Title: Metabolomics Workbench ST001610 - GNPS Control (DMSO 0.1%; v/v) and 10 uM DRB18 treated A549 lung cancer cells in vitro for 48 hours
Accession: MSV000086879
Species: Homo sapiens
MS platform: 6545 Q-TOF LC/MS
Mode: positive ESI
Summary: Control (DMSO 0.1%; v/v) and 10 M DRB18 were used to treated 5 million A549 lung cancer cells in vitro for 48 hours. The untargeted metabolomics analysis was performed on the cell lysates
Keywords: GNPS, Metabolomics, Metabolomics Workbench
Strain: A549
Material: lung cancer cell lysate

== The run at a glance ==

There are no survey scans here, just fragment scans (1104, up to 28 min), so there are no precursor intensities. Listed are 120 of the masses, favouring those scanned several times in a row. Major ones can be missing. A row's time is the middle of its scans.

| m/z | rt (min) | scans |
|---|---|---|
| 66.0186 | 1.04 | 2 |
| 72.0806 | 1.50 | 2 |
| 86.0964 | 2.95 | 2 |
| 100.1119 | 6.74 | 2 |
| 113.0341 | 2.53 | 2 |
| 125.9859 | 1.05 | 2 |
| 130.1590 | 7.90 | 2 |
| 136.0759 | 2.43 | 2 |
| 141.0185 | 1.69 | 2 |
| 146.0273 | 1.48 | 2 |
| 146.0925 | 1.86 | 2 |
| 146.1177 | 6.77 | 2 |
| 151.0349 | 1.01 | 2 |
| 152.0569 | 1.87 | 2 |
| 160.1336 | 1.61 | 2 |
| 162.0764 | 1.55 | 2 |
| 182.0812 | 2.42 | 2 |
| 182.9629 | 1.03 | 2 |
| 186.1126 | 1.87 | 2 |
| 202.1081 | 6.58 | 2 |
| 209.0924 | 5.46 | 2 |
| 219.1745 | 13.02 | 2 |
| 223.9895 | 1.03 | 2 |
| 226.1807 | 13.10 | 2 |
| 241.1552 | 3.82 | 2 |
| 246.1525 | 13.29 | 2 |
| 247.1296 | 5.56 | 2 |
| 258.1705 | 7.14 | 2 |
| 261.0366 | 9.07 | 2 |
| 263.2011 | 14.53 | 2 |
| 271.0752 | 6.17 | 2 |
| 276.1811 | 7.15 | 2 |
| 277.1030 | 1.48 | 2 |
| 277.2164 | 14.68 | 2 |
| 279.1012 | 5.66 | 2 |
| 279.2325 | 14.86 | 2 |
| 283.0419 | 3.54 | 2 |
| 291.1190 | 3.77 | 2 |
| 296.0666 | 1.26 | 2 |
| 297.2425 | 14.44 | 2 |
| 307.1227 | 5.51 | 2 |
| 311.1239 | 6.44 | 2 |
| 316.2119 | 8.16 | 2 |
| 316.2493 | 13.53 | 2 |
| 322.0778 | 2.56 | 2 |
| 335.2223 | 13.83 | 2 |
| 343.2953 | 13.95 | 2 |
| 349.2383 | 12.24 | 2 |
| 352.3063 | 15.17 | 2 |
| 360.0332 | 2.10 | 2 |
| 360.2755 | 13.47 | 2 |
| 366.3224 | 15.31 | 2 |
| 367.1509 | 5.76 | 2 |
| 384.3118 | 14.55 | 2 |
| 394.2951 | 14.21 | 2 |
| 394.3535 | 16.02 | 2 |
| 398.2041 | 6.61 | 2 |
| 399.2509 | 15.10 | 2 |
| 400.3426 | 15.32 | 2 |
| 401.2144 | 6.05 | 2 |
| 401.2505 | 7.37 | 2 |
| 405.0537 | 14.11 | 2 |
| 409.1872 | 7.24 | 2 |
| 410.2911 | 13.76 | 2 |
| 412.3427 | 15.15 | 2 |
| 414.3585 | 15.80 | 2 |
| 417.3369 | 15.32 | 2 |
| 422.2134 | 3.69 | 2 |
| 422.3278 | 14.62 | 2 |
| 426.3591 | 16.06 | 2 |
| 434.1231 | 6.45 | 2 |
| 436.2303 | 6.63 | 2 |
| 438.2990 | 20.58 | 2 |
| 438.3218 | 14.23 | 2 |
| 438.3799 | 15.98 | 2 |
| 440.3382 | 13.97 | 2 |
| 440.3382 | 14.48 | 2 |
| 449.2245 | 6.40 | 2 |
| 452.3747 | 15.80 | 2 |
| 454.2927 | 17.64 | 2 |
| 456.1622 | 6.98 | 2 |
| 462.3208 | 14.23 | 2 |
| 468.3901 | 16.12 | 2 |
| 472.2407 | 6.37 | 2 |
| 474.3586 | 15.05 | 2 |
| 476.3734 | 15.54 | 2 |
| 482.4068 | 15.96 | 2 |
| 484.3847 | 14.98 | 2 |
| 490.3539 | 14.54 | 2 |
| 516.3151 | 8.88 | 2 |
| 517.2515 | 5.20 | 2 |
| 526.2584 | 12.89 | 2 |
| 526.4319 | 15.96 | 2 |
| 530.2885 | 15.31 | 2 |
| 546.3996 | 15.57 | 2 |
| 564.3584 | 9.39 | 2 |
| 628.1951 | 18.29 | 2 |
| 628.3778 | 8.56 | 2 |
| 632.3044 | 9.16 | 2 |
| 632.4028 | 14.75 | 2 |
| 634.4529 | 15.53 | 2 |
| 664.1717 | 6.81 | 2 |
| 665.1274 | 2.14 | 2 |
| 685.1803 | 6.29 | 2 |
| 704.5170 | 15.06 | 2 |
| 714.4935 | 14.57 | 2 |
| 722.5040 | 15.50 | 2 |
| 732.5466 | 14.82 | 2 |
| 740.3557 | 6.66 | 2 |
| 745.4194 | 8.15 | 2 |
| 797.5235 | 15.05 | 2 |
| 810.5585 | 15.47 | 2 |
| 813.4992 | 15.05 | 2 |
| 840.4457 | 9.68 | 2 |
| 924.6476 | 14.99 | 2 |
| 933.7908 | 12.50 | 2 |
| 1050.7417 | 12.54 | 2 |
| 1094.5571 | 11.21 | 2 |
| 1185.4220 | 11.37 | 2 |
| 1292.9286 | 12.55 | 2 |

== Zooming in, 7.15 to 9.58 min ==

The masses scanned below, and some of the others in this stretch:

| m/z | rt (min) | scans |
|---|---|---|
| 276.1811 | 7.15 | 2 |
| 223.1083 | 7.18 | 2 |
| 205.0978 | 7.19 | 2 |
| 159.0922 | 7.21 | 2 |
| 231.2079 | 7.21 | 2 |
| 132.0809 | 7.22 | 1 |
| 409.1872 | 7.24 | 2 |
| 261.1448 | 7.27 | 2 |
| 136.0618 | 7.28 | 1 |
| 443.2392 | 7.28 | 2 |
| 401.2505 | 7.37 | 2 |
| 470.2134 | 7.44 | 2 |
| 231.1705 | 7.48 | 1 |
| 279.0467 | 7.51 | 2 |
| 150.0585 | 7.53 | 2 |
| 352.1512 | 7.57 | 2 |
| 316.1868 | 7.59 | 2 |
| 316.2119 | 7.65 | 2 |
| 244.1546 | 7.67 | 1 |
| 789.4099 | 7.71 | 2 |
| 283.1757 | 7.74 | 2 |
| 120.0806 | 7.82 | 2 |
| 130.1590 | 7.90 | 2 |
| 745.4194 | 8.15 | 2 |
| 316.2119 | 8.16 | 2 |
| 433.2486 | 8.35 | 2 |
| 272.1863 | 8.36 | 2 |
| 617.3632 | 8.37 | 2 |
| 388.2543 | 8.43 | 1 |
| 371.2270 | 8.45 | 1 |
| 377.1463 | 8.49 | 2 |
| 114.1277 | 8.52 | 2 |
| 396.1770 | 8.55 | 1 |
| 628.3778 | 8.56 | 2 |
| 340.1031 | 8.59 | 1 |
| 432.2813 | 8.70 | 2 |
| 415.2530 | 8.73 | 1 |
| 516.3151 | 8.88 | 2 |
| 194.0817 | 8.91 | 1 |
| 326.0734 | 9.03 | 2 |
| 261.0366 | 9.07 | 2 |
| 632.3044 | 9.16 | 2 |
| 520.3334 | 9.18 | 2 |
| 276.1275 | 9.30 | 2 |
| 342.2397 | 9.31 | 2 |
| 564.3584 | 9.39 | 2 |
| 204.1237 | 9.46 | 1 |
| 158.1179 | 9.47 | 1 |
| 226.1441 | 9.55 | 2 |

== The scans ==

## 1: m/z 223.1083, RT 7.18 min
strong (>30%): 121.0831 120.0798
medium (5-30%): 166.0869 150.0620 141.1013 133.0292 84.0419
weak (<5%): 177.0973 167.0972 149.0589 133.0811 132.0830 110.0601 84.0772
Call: Composition C11H15N2O3+; not identified further. This ion alone may not settle the call.
Fragment ions: 166.0869 C9H12NO2+; 141.1013 C7H13N2O+; 133.0292 C8H5O2+; 120.0798 C8H10N+

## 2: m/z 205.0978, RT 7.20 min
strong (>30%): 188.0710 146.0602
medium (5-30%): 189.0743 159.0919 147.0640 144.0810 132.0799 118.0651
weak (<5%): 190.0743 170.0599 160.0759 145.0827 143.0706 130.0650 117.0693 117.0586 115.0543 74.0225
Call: Putatively Tryptophan (C11H12N2O2, [M+H]+): NC(Cc1c[nH]c2ccccc12)C(=O)O.
Fragment ions: 188.0710 C11H10NO2+; 170.0599 C11H8NO+; 160.0759 C10H10NO+; 159.0919 C10H11N2+ tryptophan immonium; 146.0602 C9H8NO+; 144.0810 C10H10N+; 132.0799 C9H10N+ (*Cc1c[nH]c2ccccc12); 130.0650 C9H8N+ indolylmethyl (quinolinium); 118.0651 C8H8N+ (*c1c[nH]c2ccccc12); 117.0693 C9H9+; 115.0543 C9H7+

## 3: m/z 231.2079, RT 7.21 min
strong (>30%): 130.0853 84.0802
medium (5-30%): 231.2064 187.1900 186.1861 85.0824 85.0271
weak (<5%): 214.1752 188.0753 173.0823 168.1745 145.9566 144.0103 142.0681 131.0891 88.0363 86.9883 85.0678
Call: Tentative composition C12H27N2O2+. This spectrum alone may not be enough to confirm it.
Fragment ions: 231.2064 C12H27N2O2+ precursor; 130.0853 C6H12NO2+; 84.0802 C5H10N+
Candidates for C12H26N2O2 [M+H]+, with the chance of each: 2-amino-6-(dipropylamino)hexanoic acid, CCCN(CCC)CCCCC(N)C(=O)O 0.13; 2-amino-6-(hexylamino)hexanoic acid, CCCCCCNCCCCC(N)C(=O)O 0.12; something else 0.75

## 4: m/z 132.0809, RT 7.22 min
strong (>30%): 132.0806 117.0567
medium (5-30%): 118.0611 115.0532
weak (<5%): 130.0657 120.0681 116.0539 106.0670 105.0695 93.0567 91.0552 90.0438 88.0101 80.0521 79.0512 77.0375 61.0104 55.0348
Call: Composition C9H10N+; not identified further. May be an in-source fragment.
Fragment ions: 132.0806 C9H10N+ precursor; 117.0567 C8H7N+•; 115.0532 C9H7+; 105.0695 C8H9+

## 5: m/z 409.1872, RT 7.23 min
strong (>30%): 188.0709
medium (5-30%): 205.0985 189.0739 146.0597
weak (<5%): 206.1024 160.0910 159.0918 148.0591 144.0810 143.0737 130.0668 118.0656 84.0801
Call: Elutes with scan 2, and together they fit one molecule, C11H12N2O2, as [M+H]+ there and [2M+H]+ here. The ion is then C22H25N4O4+.
Fragment ions: 188.0709 C11H10NO2+; 146.0597 C9H8NO+

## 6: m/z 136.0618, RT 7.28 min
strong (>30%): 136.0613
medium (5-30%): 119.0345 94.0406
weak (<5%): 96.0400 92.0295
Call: Composition C5H6N5+; not identified further.
Fragment ions: 136.0613 C5H6N5+ precursor; 119.0345 C5H3N4+; 94.0406 C4H4N3+

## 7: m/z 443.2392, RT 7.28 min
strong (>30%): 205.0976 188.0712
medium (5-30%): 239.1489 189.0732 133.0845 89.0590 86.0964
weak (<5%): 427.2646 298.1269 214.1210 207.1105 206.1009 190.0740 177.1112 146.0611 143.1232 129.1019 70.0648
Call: Small ions: 89.0590 C4H9O2+, 86.0964 C5H12N+.

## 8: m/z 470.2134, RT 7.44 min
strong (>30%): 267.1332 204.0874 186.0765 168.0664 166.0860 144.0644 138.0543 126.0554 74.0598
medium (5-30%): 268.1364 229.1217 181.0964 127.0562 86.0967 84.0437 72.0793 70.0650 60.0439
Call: Likely formula C21H31N3O9 ([M+H]+, ion C21H32N3O9+). Class: Carboxylic acids and derivatives.
Fragment ions: 267.1332 C13H19N2O4+; 229.1217 C15H17O2+; 204.0874 C8H14NO5+; 186.0765 C8H12NO4+; 181.0964 C9H13N2O2+; 166.0860 C9H12NO2+; 144.0644 C6H10NO3+; 138.0543 C7H8NO2+; 126.0554 C6H8NO2+; 86.0967 C5H12N+; 84.0437 C4H6NO+; 74.0598 C3H8NO+; 70.0650 C4H8N+; 60.0439 C2H6NO+
Candidates for C21H31N3O9 [M+H]+, with the chance of each: CC(=O)NC1C(OC(C)C(N)C(=O)NC(Cc2ccccc2)C(=O)O)OC(CO)C(O)C1O (in silico) 0.22; something else 0.78

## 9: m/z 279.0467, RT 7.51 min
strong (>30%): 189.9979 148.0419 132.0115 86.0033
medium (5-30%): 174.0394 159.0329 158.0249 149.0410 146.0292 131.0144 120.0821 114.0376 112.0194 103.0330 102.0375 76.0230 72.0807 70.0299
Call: Likely formula C9H14N2O4S2 ([M+H]+, ion C9H15N2O4S2+).
Fragment ions: 189.9979 C6H8NO2S2+; 174.0394 C7H12NS2+; 149.0410 C9H9S+; 148.0419 C5H10NO2S+; 132.0115 C4H6NO2S+; 114.0376 C5H8NS+; 103.0330 C3H7N2S+; 102.0375 C4H8NS+; 72.0807 C4H10N+
Candidates for C9H14N2O4S2 [M+H]+, with the chance of each: O=C(O)C1CSC(CC2NC(C(=O)O)CS2)N1 (in silico) 0.15; something else 0.85

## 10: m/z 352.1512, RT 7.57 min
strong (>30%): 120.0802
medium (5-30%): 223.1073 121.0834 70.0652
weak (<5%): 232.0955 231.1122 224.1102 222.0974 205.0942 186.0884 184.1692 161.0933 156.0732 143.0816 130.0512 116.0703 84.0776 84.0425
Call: Likely formula C16H21N3O6 ([M+H]+, ion C16H22N3O6+). Class: Carboxylic acids and derivatives.
Fragment ions: 223.1073 C11H15N2O3+; 120.0802 C8H10N+; 70.0652 C4H8N+
Candidates for C16H21N3O6 [M+H]+, with the chance of each: NC(CCC(=O)NC(Cc1ccccc1)C(=O)NCC(=O)O)C(=O)O (in silico) 0.20; Glu-Phe-Gly, NC(CCC(=O)O)C(=O)NC(Cc1ccccc1)C(=O)NCC(=O)O 0.04; Gly-Phe-Glu, NCC(=O)NC(Cc1ccccc1)C(=O)NC(CCC(=O)O)C(=O)O 0.03; something else 0.73

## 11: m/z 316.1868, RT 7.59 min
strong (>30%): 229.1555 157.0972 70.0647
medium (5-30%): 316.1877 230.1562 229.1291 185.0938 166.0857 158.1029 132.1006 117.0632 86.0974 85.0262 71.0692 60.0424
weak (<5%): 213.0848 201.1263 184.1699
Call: Likely formula C14H25N3O5 ([M+H]+, ion C14H26N3O5+).
Fragment ions: 316.1877 C14H26N3O5+ precursor; 229.1555 C11H21N2O3+; 185.0938 C11H11N3+•; 184.1699 C11H22NO+; 166.0857 C9H12NO2+; 157.0972 C7H13N2O2+; 70.0647 C4H8N+
Candidates for C14H25N3O5 [M+H]+, with the chance of each: Ser-Pro-Ile, CCC(C)C(NC(=O)C1CCCN1C(=O)C(N)CO)C(=O)O 0.25; Ser-Pro-Leu, CC(C)CC(NC(=O)C1CCCN1C(=O)C(N)CO)C(=O)O 0.07; something else 0.68

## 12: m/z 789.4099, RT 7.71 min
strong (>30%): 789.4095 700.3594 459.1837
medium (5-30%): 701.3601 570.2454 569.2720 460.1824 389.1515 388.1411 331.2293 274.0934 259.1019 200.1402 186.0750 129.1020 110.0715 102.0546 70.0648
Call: Small ions: 129.1020 C6H13N2O+, 102.0546 C4H8NO2+, 70.0648 C4H8N+.

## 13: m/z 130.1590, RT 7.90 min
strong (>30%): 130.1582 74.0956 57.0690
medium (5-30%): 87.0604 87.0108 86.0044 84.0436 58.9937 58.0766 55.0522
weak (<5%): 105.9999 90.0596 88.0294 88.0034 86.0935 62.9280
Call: Composition C8H20N+; not identified further.
Fragment ions: 130.1582 C8H20N+ precursor; 74.0956 C4H12N+; 57.0690 C4H9+

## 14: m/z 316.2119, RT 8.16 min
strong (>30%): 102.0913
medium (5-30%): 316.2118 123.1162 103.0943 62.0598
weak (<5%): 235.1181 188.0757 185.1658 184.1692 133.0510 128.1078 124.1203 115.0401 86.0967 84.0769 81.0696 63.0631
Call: Likely formula C16H29NO5 ([M+H]+, ion C16H30NO5+).
Fragment ions: 316.2118 C16H30NO5+ precursor; 123.1162 C9H15+; 102.0913 C5H12NO+; 62.0598 C2H8NO+
Candidates for C16H29NO5 [M+H]+, with the chance of each: COC(=O)CCC(=O)OCCN1C(C)(C)CC(O)CC1(C)C 0.11; CC1(C)CC(OC(=O)CCCC(=O)O)CC(C)(C)N1CCO (in silico) 0.03; COC(=O)CCC(=O)OC1CC(C)(C)N(CCO)C(C)(C)C1 (in silico) 0.03; something else 0.83

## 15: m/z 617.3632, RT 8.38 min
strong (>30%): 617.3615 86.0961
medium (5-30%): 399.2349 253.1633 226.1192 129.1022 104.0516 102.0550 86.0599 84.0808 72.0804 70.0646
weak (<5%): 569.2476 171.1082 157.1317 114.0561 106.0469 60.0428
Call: Tentative composition C26H49N8O9+.
Fragment ions: 617.3615 C26H49N8O9+ precursor; 253.1633 C11H25O6+; 226.1192 C10H16N3O3+; 129.1022 C6H13N2O+; 102.0550 C4H8NO2+; 86.0961 C5H12N+; 86.0599 C4H8NO+; 84.0808 C5H10N+; 72.0804 C4H10N+; 70.0646 C4H8N+

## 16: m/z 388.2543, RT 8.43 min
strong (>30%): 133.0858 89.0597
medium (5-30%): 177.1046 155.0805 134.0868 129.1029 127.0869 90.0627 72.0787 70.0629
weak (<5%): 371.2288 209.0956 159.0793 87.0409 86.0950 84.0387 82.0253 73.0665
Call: Likely Octaethylene glycol, OCCOCCOCCOCCOCCOCCOCCOCCO (C16H34O9, [M+NH4]+). This scan alone may not settle the call.
Fragment ions: 371.2288 C16H35O9+; 133.0858 C6H13O3+ (*CCOCCOCCO); 89.0597 C4H9O2+ (*CCOCCO)
Candidates for C16H34O9 [M+NH4]+, with the chance of each: Octaethylene glycol, OCCOCCOCCOCCOCCOCCOCCOCCO 0.85; something else 0.15

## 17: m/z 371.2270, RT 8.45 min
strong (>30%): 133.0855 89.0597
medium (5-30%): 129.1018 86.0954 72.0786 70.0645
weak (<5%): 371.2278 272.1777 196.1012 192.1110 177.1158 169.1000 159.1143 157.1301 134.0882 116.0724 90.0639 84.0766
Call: Appears at about the same time as scan 16, and the two masses fit one molecule, C16H34O9, as [M+NH4]+ there and [M+H]+ here. Going by this scan only: Small ions: 89.0597 C4H9O2+, 70.0645 C4H8N+.

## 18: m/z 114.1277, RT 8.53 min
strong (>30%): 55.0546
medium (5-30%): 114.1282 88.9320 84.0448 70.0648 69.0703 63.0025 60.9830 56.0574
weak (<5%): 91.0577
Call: Composition C7H16N+; not identified further. May be an in-source fragment.
Fragment ions: 114.1282 C7H16N+ precursor; 70.0648 C4H8N+; 69.0703 C5H9+; 55.0546 C4H7+

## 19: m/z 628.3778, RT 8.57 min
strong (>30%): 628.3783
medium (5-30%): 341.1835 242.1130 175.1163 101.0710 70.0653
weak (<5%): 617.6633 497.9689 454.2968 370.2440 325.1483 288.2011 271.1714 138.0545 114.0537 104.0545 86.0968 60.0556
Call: Small ions: 101.0710 C4H9N2O+, 86.0968 C5H12N+, 70.0653 C4H8N+.

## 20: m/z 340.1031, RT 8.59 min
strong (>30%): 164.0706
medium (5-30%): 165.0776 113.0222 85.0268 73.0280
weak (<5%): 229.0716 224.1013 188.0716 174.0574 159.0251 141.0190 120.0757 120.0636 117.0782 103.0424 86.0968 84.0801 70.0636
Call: Mass differences fit C6H8O6 to 164.0706. Small ions: 73.0280 C3H5O2+.

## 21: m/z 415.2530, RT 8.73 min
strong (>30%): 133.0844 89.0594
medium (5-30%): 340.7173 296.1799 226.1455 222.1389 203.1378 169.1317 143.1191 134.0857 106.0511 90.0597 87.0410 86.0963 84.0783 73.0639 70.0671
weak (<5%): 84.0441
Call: Small ions: 89.0594 C4H9O2+, 86.0963 C5H12N+.

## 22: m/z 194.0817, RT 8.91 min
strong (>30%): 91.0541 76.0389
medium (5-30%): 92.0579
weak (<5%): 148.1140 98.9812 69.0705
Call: [M+H]+ of C10H11NO3: Phenylacetylglycine, O=C(O)CNC(=O)Cc1ccccc1.
Fragment ions: 91.0541 C7H7+ benzyl/tropylium; 76.0389 C2H6NO2+
Candidates for C10H11NO3 [M+H]+, with the chance of each: Phenylacetylglycine, O=C(O)CNC(=O)Cc1ccccc1 0.91; something else 0.09

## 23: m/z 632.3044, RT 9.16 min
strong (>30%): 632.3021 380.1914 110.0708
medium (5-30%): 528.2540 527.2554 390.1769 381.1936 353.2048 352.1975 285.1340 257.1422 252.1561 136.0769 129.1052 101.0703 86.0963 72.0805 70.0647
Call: Likely formula C29H41N7O9 ([M+H]+, ion C29H42N7O9+).
Fragment ions: 632.3021 C29H42N7O9+ precursor; 528.2540 C25H34N7O6+; 527.2554 C23H37N5O9+•; 110.0708 C5H8N3+; 101.0703 C4H9N2O+; 86.0963 C5H12N+; 72.0805 C4H10N+; 70.0647 C4H8N+

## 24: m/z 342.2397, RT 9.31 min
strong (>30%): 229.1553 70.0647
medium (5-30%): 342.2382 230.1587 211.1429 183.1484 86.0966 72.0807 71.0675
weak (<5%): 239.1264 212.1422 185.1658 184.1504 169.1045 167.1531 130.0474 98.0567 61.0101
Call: Putatively diprotin A (C17H31N3O4, [M+H]+): CCC(C)C(N)C(=O)N1CCCC1C(=O)NC(C(=O)O)C(C)CC A positional isomer or stereoisomer could give the same spectrum.
Fragment ions: 342.2382 C17H32N3O4+ precursor; 229.1553 C11H21N2O3+; 211.1429 C11H19N2O2+; 183.1484 C10H19N2O+; 86.0966 C5H12N+; 72.0807 C4H10N+; 70.0647 C4H8N+

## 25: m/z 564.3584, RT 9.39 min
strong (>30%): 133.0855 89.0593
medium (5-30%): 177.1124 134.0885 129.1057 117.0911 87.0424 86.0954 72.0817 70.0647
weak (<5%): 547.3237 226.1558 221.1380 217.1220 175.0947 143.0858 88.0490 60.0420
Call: [M+NH4]+ of C24H50O13: dodecaethylene glycol, OCCOCCOCCOCCOCCOCCOCCOCCOCCOCCOCCOCCO. Class: Organooxygen compounds.
Fragment ions: 221.1380 C10H21O5+ (*CCOCCOCCOCCOCCO); 177.1124 C8H17O4+ (*CCOCCOCCOCCO); 133.0855 C6H13O3+ (*CCOCCOCCO); 117.0911 C6H13O2+; 89.0593 C4H9O2+ (*CCOCCO)
Candidates for C24H50O13 [M+NH4]+, with the chance of each: dodecaethylene glycol, OCCOCCOCCOCCOCCOCCOCCOCCOCCOCCOCCOCCO 0.92; something else 0.08

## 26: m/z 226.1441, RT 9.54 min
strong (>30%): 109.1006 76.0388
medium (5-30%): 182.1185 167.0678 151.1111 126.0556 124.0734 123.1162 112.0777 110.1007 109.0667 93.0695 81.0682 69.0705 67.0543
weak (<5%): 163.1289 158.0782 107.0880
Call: Composition C12H20NO3+; not identified further. Class: Carboxylic acids and derivatives.
Fragment ions: 151.1111 C10H15O+; 126.0556 C6H8NO2+; 123.1162 C9H15+; 109.1006 C8H13+; 93.0695 C7H9+; 76.0388 C2H6NO2+; 69.0705 C5H9+; 67.0543 C5H7+

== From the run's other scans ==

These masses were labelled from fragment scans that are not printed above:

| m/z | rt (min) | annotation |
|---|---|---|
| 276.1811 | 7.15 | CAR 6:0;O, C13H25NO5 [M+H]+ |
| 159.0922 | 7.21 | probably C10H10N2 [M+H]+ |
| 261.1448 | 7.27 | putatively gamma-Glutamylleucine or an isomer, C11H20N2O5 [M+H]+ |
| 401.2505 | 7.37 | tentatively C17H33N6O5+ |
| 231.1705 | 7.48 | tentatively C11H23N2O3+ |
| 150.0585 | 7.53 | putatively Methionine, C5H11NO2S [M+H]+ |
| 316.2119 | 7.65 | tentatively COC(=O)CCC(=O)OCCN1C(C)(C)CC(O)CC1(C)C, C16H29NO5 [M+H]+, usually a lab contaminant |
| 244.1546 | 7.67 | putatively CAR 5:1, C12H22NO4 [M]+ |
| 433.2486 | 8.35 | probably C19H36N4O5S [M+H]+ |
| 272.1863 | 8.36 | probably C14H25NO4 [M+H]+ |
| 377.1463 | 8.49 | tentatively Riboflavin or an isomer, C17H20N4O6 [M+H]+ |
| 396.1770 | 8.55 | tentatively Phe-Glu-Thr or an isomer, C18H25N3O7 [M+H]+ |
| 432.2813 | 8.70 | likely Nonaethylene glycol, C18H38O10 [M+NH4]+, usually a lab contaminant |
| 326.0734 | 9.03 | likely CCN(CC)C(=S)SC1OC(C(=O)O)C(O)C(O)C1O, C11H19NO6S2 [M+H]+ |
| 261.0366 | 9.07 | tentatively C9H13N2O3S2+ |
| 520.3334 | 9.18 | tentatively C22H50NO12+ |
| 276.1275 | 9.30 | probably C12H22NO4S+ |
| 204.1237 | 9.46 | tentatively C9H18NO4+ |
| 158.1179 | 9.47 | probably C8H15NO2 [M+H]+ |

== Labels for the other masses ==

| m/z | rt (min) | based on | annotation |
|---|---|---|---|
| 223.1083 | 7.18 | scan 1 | probably C11H15N2O3+ |
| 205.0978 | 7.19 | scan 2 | putatively Tryptophan, C11H12N2O2 [M+H]+ |
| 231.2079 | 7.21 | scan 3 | tentatively C12H27N2O2+ |
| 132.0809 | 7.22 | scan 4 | probably C9H10N+ |
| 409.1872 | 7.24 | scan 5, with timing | probably [2M+H]+ of the molecule that gives 205.0978 (putatively Tryptophan) |
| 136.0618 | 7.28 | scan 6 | C5H6N5+ |
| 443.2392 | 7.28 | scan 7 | no label |
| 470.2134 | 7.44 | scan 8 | probably C21H31N3O9 [M+H]+ |
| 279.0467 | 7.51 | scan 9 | probably C9H14N2O4S2 [M+H]+ |
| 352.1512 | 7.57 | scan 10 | probably C16H21N3O6 [M+H]+ |
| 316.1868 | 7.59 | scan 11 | probably C14H25N3O5 [M+H]+ |
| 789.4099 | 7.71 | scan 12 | no label |
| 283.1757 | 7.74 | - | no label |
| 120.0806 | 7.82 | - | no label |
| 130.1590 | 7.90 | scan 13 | C8H20N+ |
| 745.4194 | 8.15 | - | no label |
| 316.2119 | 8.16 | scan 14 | probably C16H29NO5 [M+H]+ |
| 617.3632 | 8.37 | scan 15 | tentatively C26H49N8O9+ |
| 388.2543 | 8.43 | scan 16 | likely Octaethylene glycol, C16H34O9 [M+NH4]+, usually a lab contaminant |
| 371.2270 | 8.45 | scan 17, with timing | probably [M+H]+ of the molecule that gives 388.2543 (likely Octaethylene glycol), usually a lab contaminant |
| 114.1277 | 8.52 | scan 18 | probably C7H16N+ |
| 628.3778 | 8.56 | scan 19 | no label |
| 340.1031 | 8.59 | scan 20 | no label |
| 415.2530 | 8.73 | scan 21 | no label |
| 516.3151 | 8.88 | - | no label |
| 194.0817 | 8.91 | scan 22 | Phenylacetylglycine, C10H11NO3 [M+H]+ |
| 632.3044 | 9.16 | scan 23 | probably C29H41N7O9 [M+H]+ |
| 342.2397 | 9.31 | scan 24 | putatively diprotin A or an isomer, C17H31N3O4 [M+H]+ |
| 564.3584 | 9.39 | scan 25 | dodecaethylene glycol, C24H50O13 [M+NH4]+, usually a lab contaminant |
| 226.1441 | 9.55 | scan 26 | C12H20NO3+ |

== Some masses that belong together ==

- At 7.19 min, 2 masses probably come from one molecule, putatively Tryptophan (C11H12N2O2): 205.0978 [M+H]+ and 409.1872 [2M+H]+.
- At 8.43 min, 2 masses probably come from one molecule, likely Octaethylene glycol (C16H34O9), usually a lab contaminant: 388.2543 [M+NH4]+ and 371.2270 [M+H]+.